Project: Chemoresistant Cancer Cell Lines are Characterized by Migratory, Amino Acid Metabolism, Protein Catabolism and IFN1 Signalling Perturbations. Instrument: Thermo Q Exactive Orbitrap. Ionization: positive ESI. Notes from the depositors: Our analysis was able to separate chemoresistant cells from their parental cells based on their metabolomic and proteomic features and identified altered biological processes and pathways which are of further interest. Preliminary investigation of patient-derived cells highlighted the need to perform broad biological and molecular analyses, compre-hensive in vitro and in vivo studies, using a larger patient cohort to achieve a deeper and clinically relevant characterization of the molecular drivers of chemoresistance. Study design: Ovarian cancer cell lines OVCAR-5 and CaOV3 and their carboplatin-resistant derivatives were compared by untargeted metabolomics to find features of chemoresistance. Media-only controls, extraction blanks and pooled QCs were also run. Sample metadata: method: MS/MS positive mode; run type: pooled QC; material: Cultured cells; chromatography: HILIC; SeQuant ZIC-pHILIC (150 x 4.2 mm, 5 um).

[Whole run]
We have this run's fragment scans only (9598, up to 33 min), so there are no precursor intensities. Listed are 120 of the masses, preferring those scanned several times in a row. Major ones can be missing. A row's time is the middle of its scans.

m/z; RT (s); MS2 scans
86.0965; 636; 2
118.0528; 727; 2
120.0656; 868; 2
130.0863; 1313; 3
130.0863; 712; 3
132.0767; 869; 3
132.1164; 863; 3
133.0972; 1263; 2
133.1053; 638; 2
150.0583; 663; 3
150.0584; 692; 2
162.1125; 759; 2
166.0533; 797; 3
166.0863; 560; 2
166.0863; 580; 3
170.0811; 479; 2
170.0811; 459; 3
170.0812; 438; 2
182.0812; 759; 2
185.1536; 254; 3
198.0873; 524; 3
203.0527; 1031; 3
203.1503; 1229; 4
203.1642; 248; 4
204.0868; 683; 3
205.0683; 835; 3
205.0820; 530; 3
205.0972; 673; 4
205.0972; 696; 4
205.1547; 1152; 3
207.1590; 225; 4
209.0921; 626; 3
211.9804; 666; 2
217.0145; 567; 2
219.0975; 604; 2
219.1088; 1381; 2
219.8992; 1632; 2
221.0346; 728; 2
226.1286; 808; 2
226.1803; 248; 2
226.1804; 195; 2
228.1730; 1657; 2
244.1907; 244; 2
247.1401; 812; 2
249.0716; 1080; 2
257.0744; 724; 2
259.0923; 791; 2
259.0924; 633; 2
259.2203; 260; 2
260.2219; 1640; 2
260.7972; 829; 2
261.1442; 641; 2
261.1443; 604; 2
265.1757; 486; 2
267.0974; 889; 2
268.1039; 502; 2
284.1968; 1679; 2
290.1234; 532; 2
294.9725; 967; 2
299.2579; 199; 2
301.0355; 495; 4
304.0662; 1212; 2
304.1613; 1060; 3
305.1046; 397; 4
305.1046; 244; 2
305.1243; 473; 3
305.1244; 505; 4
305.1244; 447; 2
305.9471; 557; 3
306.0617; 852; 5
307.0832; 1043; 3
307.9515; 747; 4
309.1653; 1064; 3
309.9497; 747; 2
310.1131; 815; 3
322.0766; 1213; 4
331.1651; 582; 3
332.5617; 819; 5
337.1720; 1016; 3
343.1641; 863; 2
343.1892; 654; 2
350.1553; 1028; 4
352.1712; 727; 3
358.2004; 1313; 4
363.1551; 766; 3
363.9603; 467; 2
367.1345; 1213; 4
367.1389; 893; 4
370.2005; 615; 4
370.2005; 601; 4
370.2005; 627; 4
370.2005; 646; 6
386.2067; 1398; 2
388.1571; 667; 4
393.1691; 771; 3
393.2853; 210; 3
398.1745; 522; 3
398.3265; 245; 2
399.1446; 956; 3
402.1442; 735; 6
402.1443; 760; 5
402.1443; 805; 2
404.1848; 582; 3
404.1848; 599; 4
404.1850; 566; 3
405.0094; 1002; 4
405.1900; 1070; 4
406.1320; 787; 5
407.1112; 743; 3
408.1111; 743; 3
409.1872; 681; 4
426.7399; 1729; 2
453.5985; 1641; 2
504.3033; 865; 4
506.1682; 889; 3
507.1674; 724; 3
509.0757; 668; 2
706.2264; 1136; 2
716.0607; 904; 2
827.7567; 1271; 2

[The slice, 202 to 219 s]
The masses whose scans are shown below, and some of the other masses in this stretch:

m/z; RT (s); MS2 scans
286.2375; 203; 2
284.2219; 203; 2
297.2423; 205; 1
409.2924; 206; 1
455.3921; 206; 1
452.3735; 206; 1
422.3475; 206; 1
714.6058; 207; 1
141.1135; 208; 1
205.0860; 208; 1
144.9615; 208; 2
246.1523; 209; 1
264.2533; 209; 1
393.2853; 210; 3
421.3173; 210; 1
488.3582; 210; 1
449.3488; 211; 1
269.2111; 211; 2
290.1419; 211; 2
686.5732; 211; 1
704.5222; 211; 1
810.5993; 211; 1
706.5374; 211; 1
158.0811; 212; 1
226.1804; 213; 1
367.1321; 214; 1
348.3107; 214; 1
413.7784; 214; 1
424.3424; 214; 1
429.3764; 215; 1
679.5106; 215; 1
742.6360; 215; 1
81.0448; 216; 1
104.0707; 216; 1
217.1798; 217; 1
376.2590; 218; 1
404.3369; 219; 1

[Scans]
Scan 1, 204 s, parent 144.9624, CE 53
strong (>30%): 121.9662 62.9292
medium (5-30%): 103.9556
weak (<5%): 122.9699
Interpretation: Reads as inorganic or metal-containing ion. The spectrum may be mixed.

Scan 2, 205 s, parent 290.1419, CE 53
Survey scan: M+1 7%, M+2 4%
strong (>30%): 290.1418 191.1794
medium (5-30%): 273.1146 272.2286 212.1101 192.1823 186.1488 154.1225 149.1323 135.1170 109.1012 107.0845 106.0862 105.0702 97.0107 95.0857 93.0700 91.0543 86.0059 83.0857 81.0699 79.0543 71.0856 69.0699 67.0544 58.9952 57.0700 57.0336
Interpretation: Neutral losses: NH3 to 273.1146. Fragments with one fitting formula: 109.1012 C8H13+, 93.0700 C7H9+, 91.0543 C7H7+, 81.0699 C6H9+, 67.0544 C5H7+. Possible markers: 91.0543 (benzyl or tropylium).

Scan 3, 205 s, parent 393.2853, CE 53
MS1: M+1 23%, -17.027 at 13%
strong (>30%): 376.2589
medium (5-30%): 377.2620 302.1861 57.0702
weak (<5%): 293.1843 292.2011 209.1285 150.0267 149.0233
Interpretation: Fragments: 376.2589 C21H34N3O3+, 57.0702 C4H9+. Tentatively CC(C)(C)C(=O)Nc1cc(NC(=O)C(C)(C)C)cc(NC(=O)C(C)(C)C)c1 (C21H33N3O3, [M+NH4]+).
Structure candidates for C21H33N3O3 [M+NH4]+, most likely first:
- CC(C)(C)C(=O)Nc1cc(NC(=O)C(C)(C)C)cc(NC(=O)C(C)(C)C)c1, p=65%
- N-[3,5-bis(2-methylbutanoylamino)phenyl]-2-methylbutanamide, CCC(C)C(=O)Nc1cc(NC(=O)C(C)CC)cc(NC(=O)C(C)CC)c1, p=5%
- not listed, p=30%

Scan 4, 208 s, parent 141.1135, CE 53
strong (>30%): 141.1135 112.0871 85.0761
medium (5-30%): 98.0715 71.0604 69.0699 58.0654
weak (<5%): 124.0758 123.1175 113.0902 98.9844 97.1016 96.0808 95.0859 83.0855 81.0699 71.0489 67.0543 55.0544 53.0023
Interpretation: Peaks explained: 112.0871 C5H10N3+, 98.0715 C4H8N3+, 85.0761 C4H9N2+. Likely formula C6H12N4 ([M+H]+, ion C6H13N4+).

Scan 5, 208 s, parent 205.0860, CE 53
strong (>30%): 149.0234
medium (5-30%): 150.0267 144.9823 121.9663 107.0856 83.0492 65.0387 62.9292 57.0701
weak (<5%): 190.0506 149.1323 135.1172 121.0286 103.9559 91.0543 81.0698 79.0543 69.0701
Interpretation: Ion formula probably C12H13O3+. This spectrum alone may not be enough to confirm it.

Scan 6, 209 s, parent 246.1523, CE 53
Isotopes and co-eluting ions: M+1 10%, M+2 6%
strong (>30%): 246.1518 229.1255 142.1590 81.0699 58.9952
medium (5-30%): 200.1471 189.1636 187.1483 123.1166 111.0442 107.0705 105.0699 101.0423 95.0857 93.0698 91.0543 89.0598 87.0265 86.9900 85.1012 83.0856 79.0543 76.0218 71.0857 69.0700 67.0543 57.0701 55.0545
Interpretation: Likely 2-octyl-1,3-thiazolidine-4-carboxylic acid, CCCCCCCCC1NC(C(=O)O)CS1 (C12H23NO2S, [M+H]+).
Structure candidates for C12H23NO2S [M+H]+, most likely first:
- 2-octyl-1,3-thiazolidine-4-carboxylic acid, CCCCCCCCC1NC(C(=O)O)CS1, p=70%
- not listed, p=30%

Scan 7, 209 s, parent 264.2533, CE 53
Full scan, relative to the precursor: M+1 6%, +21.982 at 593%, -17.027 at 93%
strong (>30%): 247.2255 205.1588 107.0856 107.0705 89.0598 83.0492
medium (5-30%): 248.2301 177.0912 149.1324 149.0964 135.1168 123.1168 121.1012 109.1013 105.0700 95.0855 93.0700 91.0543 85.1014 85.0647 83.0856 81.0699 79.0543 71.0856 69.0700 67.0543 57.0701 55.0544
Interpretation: Likely formula C14H30O3 ([M+NH4]+, ion C14H34NO3+).
Structure candidates for C14H30O3 [M+NH4]+, most likely first:
- 2-(2-decoxyethoxy)ethanol, CCCCCCCCCCOCCOCCO, p=24%
- 2-[2-(8-methylnonoxy)ethoxy]ethanol, CC(C)CCCCCCCOCCOCCO, p=8%
- 2-[2-(7-methylnonoxy)ethoxy]ethanol, CCC(C)CCCCCCOCCOCCO, p=4%
- not listed, p=64%

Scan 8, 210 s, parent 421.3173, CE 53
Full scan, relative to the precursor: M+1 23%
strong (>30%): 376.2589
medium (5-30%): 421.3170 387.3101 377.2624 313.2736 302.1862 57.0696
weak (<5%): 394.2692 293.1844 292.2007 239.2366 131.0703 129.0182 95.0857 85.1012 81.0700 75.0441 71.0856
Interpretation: Assigned ions: 376.2589 C21H34N3O3+, 57.0696 C4H9+. Ion formula probably C23H41N4O3+.

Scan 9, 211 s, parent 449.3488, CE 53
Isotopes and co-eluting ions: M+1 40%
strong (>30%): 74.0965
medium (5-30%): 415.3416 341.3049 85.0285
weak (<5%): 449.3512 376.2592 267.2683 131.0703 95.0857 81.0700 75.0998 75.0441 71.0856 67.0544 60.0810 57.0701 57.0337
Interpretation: Ranked ion formulas (unconfirmed): C25H45N4O3+ 0.59. Top candidate: [M+H]+ of C25H44N4O3. Assuming C25H45N4O3+: peaks explained: 341.3049 C21H41O3+, 85.0285 C4H5O2+, 75.0441 C3H7O2+, 74.0965 C4H12N+.

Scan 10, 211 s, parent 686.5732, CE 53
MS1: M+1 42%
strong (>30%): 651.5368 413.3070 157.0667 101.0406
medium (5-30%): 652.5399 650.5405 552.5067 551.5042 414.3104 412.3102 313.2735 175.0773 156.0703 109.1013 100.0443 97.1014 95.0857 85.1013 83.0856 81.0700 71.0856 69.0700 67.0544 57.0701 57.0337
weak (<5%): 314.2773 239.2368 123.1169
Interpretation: Fragments: 651.5368 C43H71O4+, 313.2735 C19H37O3+, 71.0856 C5H11+, 57.0701 C4H9+. The fragments point to diacylglycerol: DG 16:0_24:6, C43H72O5, [M+NH4]+.

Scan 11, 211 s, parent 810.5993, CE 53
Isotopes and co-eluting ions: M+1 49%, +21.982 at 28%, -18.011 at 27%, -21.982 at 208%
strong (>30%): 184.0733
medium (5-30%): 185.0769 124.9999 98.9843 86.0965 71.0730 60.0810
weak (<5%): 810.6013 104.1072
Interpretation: Fragment formulas: 184.0733 C5H15NO4P+, 98.9843 H4O4P+, 86.0965 C5H12N+. PC 38:4, C46H84NO8P, [M+H]+; phosphatidylcholine by its class-specific fragments. Only the total of carbons and double bonds is known.

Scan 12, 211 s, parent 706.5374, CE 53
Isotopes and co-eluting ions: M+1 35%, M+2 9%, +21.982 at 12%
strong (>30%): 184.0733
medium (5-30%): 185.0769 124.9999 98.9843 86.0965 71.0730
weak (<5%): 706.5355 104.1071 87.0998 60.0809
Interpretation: Assigned product ions: 184.0733 C5H15NO4P+, 98.9843 H4O4P+, 86.0965 C5H12N+. Fragments are those of a phosphatidylcholine. Mass fits PC 30:0, C38H76NO8P, as [M+H]+.

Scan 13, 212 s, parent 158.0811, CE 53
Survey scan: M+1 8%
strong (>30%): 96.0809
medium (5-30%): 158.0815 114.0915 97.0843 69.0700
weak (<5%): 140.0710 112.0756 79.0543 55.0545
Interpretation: Fragments: 114.0915 C6H12NO+, 112.0756 C6H10NO+, 96.0809 C6H10N+, 79.0543 C6H7+, 69.0700 C5H9+. Composition C7H12NO3+; not identified further.

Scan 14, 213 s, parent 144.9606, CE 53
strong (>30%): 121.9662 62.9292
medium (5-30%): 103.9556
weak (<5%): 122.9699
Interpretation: Reads as inorganic or metal-containing ion. The spectrum may be mixed.

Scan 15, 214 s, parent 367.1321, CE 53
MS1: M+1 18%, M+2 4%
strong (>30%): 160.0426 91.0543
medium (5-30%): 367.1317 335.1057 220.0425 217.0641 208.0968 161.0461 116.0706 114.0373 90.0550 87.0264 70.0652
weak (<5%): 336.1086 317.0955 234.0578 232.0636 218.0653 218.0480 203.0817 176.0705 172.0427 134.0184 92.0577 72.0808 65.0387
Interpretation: Peaks explained: 160.0426 C6H10NO2S+, 114.0373 C5H8NS+, 91.0543 C7H7+. Tentatively COC(=O)C(NC(=O)Cc1ccccc1)C1NC(C(=O)O)C(C)(C)S1 (C17H22N2O5S, [M+H]+). Likely class: Carboxylic acids and derivatives.
Structure candidates for C17H22N2O5S [M+H]+, most likely first:
- COC(=O)C(NC(=O)Cc1ccccc1)C1NC(C(=O)O)C(C)(C)S1, p=70%
- not listed, p=30%

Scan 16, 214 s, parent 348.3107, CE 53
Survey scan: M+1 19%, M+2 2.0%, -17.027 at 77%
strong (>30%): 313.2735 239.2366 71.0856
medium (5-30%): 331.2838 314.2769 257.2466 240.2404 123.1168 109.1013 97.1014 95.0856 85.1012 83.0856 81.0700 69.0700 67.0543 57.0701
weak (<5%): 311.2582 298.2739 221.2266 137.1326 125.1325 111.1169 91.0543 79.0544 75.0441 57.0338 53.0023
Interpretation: Peaks explained: 313.2735 C19H37O3+, 239.2366 C16H31O+. C19H38O4, [M+NH4]+: MG 16:0 or an isomer (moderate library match). Branching and the place of the chain on the backbone are not determined.

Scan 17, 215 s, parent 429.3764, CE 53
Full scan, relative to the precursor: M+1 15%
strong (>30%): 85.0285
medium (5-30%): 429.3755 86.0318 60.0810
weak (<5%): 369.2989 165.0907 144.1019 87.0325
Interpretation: Fragments with one fitting formula: 85.0285 C4H5O2+, 60.0810 C3H10N+. Possible markers: 85.0285 (the acylcarnitine marker).

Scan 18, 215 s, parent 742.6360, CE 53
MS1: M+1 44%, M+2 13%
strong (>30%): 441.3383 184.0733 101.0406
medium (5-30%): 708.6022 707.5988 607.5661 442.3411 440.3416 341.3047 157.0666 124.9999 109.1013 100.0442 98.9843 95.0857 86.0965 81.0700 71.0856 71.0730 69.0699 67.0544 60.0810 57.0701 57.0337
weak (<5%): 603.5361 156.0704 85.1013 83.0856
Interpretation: Assigned product ions: 707.5988 C47H79O4+, 341.3047 C21H41O3+, 86.0965 C5H12N+, 67.0544 C5H7+. The ion is best explained as C47H84NO5+.

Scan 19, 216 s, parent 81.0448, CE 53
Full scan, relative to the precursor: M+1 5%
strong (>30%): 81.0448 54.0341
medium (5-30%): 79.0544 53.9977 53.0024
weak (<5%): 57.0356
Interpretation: Ranked ion formulas (unconfirmed): C4H5N2+ 0.56. Top candidate: [M+H]+ of C4H4N2. Neutral losses: HCN to 54.0341. Fragments with one fitting formula: 54.0341 C3H4N+.

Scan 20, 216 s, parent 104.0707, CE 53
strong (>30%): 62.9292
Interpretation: Ion formula probably C4H10NO2+. Some main peaks are unassigned, so the spectrum may be mixed. The spectrum may be mixed.

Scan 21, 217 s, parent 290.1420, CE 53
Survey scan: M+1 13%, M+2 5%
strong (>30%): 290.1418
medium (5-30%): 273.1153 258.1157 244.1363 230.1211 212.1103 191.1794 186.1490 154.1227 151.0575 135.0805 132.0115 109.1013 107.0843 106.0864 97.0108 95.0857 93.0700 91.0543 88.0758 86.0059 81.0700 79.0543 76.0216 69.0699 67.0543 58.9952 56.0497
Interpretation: Peaks explained: 273.1153 C13H21O4S+, 67.0543 C5H7+, 58.9952 C2H3S+. Likely formula C13H23NO4S ([M+H]+, ion C13H24NO4S+).
Structure candidates for C13H23NO4S [M+H]+, most likely first:
- COC(=O)CCCCCCCC1NC(C(=O)O)CS1 (in silico), p=19%
- not listed, p=81%

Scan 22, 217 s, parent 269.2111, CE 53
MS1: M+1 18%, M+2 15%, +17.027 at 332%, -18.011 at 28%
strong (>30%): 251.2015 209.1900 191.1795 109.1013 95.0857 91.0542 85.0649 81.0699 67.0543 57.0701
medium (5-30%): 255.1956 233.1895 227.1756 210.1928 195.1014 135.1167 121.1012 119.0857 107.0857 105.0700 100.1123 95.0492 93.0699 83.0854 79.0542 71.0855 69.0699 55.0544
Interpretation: Peaks explained: 209.1900 C14H25O+, 85.0649 C5H9O+. Composition C16H29O3+; not identified further.

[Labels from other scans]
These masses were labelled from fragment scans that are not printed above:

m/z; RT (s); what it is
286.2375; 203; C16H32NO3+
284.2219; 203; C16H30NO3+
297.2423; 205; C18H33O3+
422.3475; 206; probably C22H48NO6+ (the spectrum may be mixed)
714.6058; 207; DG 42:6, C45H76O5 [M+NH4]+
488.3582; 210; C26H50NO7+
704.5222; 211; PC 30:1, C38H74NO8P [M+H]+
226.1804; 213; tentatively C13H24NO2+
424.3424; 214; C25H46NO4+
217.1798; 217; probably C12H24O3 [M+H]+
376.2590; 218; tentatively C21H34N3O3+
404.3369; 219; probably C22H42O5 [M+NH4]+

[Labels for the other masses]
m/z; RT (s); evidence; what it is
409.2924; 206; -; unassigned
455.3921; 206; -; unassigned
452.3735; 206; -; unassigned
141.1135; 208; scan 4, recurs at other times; probably C6H12N4 [M+H]+ (perhaps background, or a peak's tail)
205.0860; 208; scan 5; tentatively C12H13O3+
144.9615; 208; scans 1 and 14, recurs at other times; probably an inorganic or metal-containing ion (perhaps background, or a peak's tail)
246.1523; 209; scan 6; likely 2-octyl-1,3-thiazolidine-4-carboxylic acid, C12H23NO2S [M+H]+
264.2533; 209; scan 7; probably C14H30O3 [M+NH4]+
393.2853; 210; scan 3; tentatively CC(C)(C)C(=O)Nc1cc(NC(=O)C(C)(C)C)cc(NC(=O)C(C)(C)C)c1, C21H33N3O3 [M+NH4]+, usually a lab contaminant
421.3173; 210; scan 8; tentatively C23H41N4O3+
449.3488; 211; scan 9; unassigned
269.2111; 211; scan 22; C16H29O3+
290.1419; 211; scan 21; probably C13H23NO4S [M+H]+
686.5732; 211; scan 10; DG 16:0_24:6, C43H72O5 [M+NH4]+
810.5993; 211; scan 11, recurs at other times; PC 38:4, C46H84NO8P [M+H]+ (perhaps background, or a peak's tail)
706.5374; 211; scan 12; PC 30:0, C38H76NO8P [M+H]+
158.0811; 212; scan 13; C7H12NO3+
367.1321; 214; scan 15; tentatively COC(=O)C(NC(=O)Cc1ccccc1)C1NC(C(=O)O)C(C)(C)S1, C17H22N2O5S [M+H]+
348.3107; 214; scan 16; tentatively MG 16:0 or an isomer, C19H38O4 [M+NH4]+
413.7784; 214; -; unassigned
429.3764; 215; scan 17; unassigned
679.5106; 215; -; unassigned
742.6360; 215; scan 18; C47H84NO5+
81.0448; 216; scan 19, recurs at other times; unassigned (perhaps background, or a peak's tail)
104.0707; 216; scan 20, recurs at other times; tentatively C4H10NO2+ (the spectrum may be mixed) (perhaps background, or a peak's tail)